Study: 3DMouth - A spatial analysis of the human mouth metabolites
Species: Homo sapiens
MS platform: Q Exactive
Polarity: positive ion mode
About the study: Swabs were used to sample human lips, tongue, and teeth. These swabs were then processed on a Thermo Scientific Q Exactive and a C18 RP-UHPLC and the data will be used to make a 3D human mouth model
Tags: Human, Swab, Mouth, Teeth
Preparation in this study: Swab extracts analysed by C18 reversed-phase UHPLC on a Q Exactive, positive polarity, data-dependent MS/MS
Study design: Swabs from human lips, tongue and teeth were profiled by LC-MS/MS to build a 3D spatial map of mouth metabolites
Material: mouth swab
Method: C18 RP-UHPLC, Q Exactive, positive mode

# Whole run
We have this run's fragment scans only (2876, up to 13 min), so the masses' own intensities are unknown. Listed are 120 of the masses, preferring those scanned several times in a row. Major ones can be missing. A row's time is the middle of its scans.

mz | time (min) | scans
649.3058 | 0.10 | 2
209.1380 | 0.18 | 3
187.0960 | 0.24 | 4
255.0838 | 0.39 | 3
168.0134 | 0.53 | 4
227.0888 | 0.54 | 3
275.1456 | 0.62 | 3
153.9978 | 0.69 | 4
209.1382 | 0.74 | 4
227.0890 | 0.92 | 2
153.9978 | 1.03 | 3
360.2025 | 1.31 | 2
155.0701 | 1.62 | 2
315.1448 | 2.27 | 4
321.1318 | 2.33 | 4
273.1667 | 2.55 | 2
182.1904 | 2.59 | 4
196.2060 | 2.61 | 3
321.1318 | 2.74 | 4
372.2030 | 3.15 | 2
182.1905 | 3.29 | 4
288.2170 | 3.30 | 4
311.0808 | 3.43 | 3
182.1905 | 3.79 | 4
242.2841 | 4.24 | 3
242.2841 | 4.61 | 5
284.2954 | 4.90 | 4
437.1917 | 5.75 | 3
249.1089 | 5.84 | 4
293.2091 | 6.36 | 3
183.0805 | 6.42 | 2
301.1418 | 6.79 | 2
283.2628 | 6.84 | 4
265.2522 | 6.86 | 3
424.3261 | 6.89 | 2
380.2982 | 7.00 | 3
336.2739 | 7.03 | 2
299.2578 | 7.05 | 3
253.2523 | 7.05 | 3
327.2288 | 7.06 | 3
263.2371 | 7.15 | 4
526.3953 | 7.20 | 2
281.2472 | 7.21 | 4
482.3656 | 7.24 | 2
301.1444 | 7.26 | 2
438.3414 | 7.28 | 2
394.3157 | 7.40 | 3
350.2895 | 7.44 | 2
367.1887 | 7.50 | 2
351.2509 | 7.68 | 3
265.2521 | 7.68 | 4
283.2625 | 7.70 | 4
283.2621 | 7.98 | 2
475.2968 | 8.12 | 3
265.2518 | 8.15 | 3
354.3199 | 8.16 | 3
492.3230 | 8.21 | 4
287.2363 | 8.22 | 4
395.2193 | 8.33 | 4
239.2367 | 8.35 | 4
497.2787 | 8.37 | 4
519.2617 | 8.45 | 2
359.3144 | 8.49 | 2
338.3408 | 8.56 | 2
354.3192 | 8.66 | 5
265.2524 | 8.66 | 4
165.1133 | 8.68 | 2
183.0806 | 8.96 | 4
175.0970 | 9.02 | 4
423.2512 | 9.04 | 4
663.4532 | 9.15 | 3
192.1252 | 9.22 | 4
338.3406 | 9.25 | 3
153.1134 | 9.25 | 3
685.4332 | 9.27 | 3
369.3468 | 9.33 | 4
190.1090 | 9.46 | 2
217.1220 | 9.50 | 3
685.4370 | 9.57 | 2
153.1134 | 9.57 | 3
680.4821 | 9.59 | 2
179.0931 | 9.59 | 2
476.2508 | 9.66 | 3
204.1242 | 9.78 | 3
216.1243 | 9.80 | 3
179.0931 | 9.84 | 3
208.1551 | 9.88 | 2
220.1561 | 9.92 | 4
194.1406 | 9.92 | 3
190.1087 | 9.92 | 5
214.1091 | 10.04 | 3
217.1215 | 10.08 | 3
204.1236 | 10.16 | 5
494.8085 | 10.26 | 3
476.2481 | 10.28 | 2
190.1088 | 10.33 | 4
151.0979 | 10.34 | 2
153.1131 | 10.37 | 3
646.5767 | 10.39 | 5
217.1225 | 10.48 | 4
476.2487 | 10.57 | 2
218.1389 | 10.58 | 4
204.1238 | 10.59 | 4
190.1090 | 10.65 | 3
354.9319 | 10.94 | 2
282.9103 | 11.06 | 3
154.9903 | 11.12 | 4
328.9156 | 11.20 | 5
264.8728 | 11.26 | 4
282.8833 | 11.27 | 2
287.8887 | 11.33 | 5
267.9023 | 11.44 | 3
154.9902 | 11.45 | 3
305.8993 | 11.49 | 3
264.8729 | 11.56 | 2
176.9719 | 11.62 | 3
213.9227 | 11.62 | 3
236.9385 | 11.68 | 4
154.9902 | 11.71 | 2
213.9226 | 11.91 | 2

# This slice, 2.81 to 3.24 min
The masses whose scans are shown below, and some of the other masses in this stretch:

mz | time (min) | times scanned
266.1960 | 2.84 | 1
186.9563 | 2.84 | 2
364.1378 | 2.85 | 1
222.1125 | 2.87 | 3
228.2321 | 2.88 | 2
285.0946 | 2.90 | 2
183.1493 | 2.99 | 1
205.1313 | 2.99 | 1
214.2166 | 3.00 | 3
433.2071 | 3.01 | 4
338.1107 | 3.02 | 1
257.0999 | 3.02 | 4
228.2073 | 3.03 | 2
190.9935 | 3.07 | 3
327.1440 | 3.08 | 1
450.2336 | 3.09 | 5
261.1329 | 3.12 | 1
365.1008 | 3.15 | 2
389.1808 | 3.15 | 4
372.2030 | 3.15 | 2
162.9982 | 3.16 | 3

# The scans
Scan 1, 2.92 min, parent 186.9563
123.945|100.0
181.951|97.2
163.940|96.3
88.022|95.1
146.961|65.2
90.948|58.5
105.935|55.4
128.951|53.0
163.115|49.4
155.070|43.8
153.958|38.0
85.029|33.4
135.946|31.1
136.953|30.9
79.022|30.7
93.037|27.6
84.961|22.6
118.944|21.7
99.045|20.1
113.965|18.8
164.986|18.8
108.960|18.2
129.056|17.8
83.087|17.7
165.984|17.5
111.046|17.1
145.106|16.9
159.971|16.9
Reads as inorganic or metal-containing ion. Confidence 0.80.

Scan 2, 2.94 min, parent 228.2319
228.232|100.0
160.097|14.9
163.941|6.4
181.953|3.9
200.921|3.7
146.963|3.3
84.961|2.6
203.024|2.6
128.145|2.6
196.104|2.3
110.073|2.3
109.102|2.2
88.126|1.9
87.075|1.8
Tentative composition C14H30NO+. A better scan would help confirm this.

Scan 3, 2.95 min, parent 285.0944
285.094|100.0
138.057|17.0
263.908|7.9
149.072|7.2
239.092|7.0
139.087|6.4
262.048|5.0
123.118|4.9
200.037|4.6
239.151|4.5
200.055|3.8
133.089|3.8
Tentative composition C11H18NaO7+. This ion alone may not settle the call.

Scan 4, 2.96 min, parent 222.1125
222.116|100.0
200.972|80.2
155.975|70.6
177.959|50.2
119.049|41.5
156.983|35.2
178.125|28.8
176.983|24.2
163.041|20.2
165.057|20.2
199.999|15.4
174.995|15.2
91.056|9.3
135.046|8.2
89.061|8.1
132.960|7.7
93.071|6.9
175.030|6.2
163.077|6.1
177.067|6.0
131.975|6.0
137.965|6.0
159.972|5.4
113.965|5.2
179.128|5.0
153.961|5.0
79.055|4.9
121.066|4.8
Composition C12H16NO3+; not identified further. Some main peaks are unassigned, so the spectrum may be mixed.

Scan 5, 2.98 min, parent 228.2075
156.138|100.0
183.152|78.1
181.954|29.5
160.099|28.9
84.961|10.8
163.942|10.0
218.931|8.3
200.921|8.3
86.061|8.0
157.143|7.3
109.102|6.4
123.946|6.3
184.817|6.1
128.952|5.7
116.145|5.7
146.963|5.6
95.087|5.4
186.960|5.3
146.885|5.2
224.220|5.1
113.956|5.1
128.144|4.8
Tentative composition C12H26N3O+. A better scan would help confirm this. Confidence 0.84.
Fragment ions: m/z 183.152 C10H19N2O+ (loss of C2H7N); m/z 156.138 C9H18NO+ (loss of C3H8N2); m/z 128.144 C8H18N+; m/z 116.145 C7H18N+; m/z 109.102 C8H13+; m/z 95.087 C7H11+; m/z 86.061 C4H8NO+

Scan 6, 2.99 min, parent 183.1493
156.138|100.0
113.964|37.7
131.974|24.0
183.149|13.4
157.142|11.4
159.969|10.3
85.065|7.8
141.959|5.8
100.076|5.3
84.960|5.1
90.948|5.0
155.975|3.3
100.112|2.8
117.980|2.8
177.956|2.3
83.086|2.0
C10H19N2O+; most likely C10H18N2O as [M+H]+. No structure assigned. A better scan would help confirm this. Confidence 0.85.
Fragment ions: m/z 183.149 C10H19N2O+ precursor; m/z 156.138 C9H18NO+ (loss of HCN); m/z 100.076 C5H10NO+ (loss of C5H9N); m/z 85.065 C5H9O+ (loss of C5H10N2)

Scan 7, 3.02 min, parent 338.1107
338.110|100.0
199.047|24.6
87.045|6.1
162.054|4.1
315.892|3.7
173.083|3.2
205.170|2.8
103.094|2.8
Low-mass fragments fit 87.045 C4H7O2+. Tentative formulas, best first: C13H24NO5S2+, score 0.15. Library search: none.

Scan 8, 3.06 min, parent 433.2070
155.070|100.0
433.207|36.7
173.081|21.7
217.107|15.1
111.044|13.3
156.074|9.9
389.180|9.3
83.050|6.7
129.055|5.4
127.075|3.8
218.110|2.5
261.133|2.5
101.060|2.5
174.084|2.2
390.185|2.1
Tentatively 1,4,7,14,17,20-hexaoxacyclohexacosane-8,13,21,26-tetrone, O=C1CCCCC(=O)OCCOCCOC(=O)CCCCC(=O)OCCOCCO1 (C20H32O10, [M+H]+). Confidence 0.67. Likely class: Carboxylic acids and derivatives.
Structure candidates for C20H32O10 [M+H]+, most likely first: 1,4,7,14,17,20-hexaoxacyclohexacosane-8,13,21,26-tetrone, O=C1CCCCC(=O)OCCOCCOC(=O)CCCCC(=O)OCCOCCO1 (67%); other (33%)
Fragment ions: m/z 433.207 C20H33O10+ precursor; m/z 389.180 C18H29O9+ (loss of C2H4O); m/z 217.107 C10H17O5+; m/z 173.081 C8H13O4+; m/z 155.070 C8H11O3+; m/z 129.055 C6H9O3+; m/z 111.044 C6H7O2+; m/z 83.050 C5H7O+

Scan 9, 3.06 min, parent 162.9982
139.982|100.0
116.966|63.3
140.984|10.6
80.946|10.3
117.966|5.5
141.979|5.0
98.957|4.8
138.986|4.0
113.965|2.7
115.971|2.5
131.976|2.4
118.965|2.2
Reads as inorganic or metal-containing ion. Confidence 0.80.

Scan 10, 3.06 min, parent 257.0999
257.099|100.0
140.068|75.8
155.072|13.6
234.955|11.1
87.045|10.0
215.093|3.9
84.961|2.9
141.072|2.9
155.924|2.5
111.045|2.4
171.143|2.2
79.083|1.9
Composition C10H18NaO6+; not identified further. This ion alone may not settle the call.

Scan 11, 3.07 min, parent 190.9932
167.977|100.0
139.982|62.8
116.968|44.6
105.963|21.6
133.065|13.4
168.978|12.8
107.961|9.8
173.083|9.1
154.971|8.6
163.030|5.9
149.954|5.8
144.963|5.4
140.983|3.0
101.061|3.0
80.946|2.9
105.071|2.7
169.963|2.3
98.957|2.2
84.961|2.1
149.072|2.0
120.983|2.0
Reads as inorganic or metal-containing ion. Confidence 0.80.

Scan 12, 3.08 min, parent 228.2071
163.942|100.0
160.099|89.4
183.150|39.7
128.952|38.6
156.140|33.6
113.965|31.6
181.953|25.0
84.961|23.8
Tentative composition C12H26N3O+. A better scan would help confirm this.

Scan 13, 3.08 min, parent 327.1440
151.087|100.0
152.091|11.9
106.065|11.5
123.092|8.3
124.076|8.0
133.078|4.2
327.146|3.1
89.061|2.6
Tentative composition C16H23O7+. This ion alone may not settle the call. Some main peaks are unassigned, so the spectrum may be mixed.

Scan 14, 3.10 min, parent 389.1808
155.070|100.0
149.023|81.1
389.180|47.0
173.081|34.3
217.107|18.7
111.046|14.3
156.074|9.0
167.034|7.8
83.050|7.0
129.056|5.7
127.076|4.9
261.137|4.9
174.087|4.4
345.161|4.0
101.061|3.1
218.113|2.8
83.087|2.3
Tentatively 1,4,7,14,17-pentaoxacyclotricosane-8,13,18,23-tetrone, O=C1CCCCC(=O)OCCOC(=O)CCCCC(=O)OCCOCCO1 (C18H28O9, [M+H]+). Confidence 0.65.
Structure candidates for C18H28O9 [M+H]+, most likely first: 1,4,7,14,17-pentaoxacyclotricosane-8,13,18,23-tetrone, O=C1CCCCC(=O)OCCOC(=O)CCCCC(=O)OCCOCCO1 (65%); other (35%)
Fragment ions: m/z 389.180 C18H29O9+ precursor; m/z 261.137 C12H21O6+; m/z 217.107 C10H17O5+; m/z 173.081 C8H13O4+; m/z 167.034 C8H7O4+; m/z 155.070 C8H11O3+; m/z 149.023 C8H5O3+; m/z 129.056 C6H9O3+; m/z 127.076 C7H11O2+; m/z 111.046 C6H7O2+; m/z 83.050 C5H7O+

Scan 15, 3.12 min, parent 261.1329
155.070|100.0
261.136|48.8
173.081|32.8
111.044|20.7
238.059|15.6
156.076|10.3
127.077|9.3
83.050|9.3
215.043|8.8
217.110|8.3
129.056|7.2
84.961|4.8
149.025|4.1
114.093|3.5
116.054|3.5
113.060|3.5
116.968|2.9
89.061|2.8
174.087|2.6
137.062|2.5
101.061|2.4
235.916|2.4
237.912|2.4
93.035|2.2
Probably not a sample metabolite as such: magnesium adduct ion, MgC12H19N3O2+. Confidence 0.65.

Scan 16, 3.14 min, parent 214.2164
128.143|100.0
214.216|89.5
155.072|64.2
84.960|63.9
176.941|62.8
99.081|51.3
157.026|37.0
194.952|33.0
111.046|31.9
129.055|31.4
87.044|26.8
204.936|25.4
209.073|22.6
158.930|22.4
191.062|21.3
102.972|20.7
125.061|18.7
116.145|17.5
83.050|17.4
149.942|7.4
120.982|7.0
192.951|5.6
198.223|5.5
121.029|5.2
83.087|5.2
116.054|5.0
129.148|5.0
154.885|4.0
C13H28NO+; most likely C13H27NO as [M+H]+. No structure assigned. Some main peaks are unassigned, so the spectrum may be mixed.

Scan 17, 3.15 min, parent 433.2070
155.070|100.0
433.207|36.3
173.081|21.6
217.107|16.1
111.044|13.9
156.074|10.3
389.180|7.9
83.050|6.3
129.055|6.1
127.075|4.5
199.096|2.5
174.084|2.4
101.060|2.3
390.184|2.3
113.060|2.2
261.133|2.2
Tentatively 1,4,7,14,17,20-hexaoxacyclohexacosane-8,13,21,26-tetrone, O=C1CCCCC(=O)OCCOCCOC(=O)CCCCC(=O)OCCOCCO1 (C20H32O10, [M+H]+). Confidence 0.67.
Structure candidates for C20H32O10 [M+H]+, most likely first: 1,4,7,14,17,20-hexaoxacyclohexacosane-8,13,21,26-tetrone, O=C1CCCCC(=O)OCCOCCOC(=O)CCCCC(=O)OCCOCCO1 (67%); other (33%)
Fragment ions: m/z 433.207 C20H33O10+ precursor; m/z 389.180 C18H29O9+ (loss of C2H4O); m/z 217.107 C10H17O5+; m/z 173.081 C8H13O4+; m/z 155.070 C8H11O3+; m/z 129.055 C6H9O3+; m/z 127.075 C7H11O2+; m/z 111.044 C6H7O2+; m/z 83.050 C5H7O+

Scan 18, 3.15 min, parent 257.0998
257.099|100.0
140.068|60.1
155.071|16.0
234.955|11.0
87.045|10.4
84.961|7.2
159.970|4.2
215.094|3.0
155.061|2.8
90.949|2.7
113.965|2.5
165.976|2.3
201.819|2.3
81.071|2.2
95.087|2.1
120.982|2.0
Composition C10H18NaO6+; not identified further. This ion alone may not settle the call.

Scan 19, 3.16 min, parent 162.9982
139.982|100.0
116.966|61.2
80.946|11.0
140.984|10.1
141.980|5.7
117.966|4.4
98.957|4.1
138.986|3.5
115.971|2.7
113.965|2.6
Reads as inorganic or metal-containing ion. Confidence 0.80.

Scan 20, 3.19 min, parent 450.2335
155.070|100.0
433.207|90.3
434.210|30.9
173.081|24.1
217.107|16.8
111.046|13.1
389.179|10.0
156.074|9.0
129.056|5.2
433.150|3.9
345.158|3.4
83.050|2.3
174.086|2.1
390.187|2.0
Likely 1,4,7,14,17,20-hexaoxacyclohexacosane-8,13,21,26-tetrone, O=C1CCCCC(=O)OCCOCCOC(=O)CCCCC(=O)OCCOCCO1 (C20H32O10, [M+NH4]+). Confidence 0.74. Likely class: Carboxylic acids and derivatives.
Structure candidates for C20H32O10 [M+NH4]+, most likely first: 1,4,7,14,17,20-hexaoxacyclohexacosane-8,13,21,26-tetrone, O=C1CCCCC(=O)OCCOCCOC(=O)CCCCC(=O)OCCOCCO1 (74%); other (26%)
Fragment ions: m/z 433.207 C20H33O10+ (loss of NH3); m/z 389.179 C18H29O9+ (loss of C2H7NO); m/z 217.107 C10H17O5+; m/z 173.081 C8H13O4+; m/z 155.070 C8H11O3+; m/z 129.056 C6H9O3+; m/z 111.046 C6H7O2+

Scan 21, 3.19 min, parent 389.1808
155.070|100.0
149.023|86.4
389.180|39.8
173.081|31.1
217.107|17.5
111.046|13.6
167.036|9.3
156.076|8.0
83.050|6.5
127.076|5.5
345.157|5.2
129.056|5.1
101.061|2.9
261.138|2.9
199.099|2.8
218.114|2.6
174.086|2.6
Tentatively 1,4,7,14,17-pentaoxacyclotricosane-8,13,18,23-tetrone, O=C1CCCCC(=O)OCCOC(=O)CCCCC(=O)OCCOCCO1 (C18H28O9, [M+H]+). Confidence 0.65.
Structure candidates for C18H28O9 [M+H]+, most likely first: 1,4,7,14,17-pentaoxacyclotricosane-8,13,18,23-tetrone, O=C1CCCCC(=O)OCCOC(=O)CCCCC(=O)OCCOCCO1 (65%); other (35%)
Fragment ions: m/z 389.180 C18H29O9+ precursor; m/z 345.157 C16H25O8+ (loss of C2H4O); m/z 217.107 C10H17O5+; m/z 173.081 C8H13O4+; m/z 167.036 C8H7O4+; m/z 155.070 C8H11O3+; m/z 149.023 C8H5O3+; m/z 129.056 C6H9O3+; m/z 127.076 C7H11O2+; m/z 111.046 C6H7O2+; m/z 83.050 C5H7O+

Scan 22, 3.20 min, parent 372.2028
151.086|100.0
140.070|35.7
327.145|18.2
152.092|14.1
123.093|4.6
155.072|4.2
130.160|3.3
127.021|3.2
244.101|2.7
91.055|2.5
Mass differences fit C2H7N to 327.145. No confident formula. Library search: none.

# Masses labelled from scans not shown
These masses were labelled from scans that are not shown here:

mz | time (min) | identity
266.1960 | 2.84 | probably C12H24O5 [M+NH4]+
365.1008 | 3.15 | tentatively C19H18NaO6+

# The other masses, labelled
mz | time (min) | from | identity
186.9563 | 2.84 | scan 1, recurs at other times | probably an inorganic or metal-containing ion (perhaps background, or a peak's tail)
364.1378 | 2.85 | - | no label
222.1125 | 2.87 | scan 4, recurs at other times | probably C12H16NO3+ (the spectrum may be mixed) (perhaps background, or a peak's tail)
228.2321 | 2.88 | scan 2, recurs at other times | tentatively C14H30NO+ (perhaps background, or a peak's tail)
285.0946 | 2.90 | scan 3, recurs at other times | tentatively C11H18NaO7+ (perhaps background, or a peak's tail)
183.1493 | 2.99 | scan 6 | probably C10H18N2O [M+H]+
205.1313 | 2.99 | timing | probably [M+Na]+ of the molecule that gives 183.1493 (C10H18N2O)
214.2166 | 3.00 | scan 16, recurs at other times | probably C13H27NO [M+H]+ (the spectrum may be mixed) (perhaps background, or a peak's tail)
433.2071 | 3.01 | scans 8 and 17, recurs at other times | tentatively 1,4,7,14,17,20-hexaoxacyclohexacosane-8,13,21,26-tetrone, C20H32O10 [M+H]+, usually a lab contaminant (perhaps background, or a peak's tail)
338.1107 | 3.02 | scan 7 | no label
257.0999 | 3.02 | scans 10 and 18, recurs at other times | probably C10H18NaO6+ (perhaps background, or a peak's tail)
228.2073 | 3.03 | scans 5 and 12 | tentatively C12H26N3O+
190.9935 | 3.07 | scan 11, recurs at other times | probably an inorganic or metal-containing ion (perhaps background, or a peak's tail)
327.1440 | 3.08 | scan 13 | tentatively C16H23O7+ (the spectrum may be mixed)
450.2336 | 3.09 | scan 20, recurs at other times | likely 1,4,7,14,17,20-hexaoxacyclohexacosane-8,13,21,26-tetrone, C20H32O10 [M+NH4]+, usually a lab contaminant (perhaps background, or a peak's tail)
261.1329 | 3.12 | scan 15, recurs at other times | probably a magnesium adduct ion (perhaps background, or a peak's tail)
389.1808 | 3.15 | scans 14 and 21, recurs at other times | tentatively 1,4,7,14,17-pentaoxacyclotricosane-8,13,18,23-tetrone, C18H28O9 [M+H]+, usually a lab contaminant (perhaps background, or a peak's tail)
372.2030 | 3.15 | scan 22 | no label
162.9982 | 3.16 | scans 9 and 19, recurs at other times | probably an inorganic or metal-containing ion (perhaps background, or a peak's tail)

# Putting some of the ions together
- At 2.99 min, 2 masses probably come from one molecule, C10H18N2O: 183.1493 [M+H]+ and 205.1313 [M+Na]+.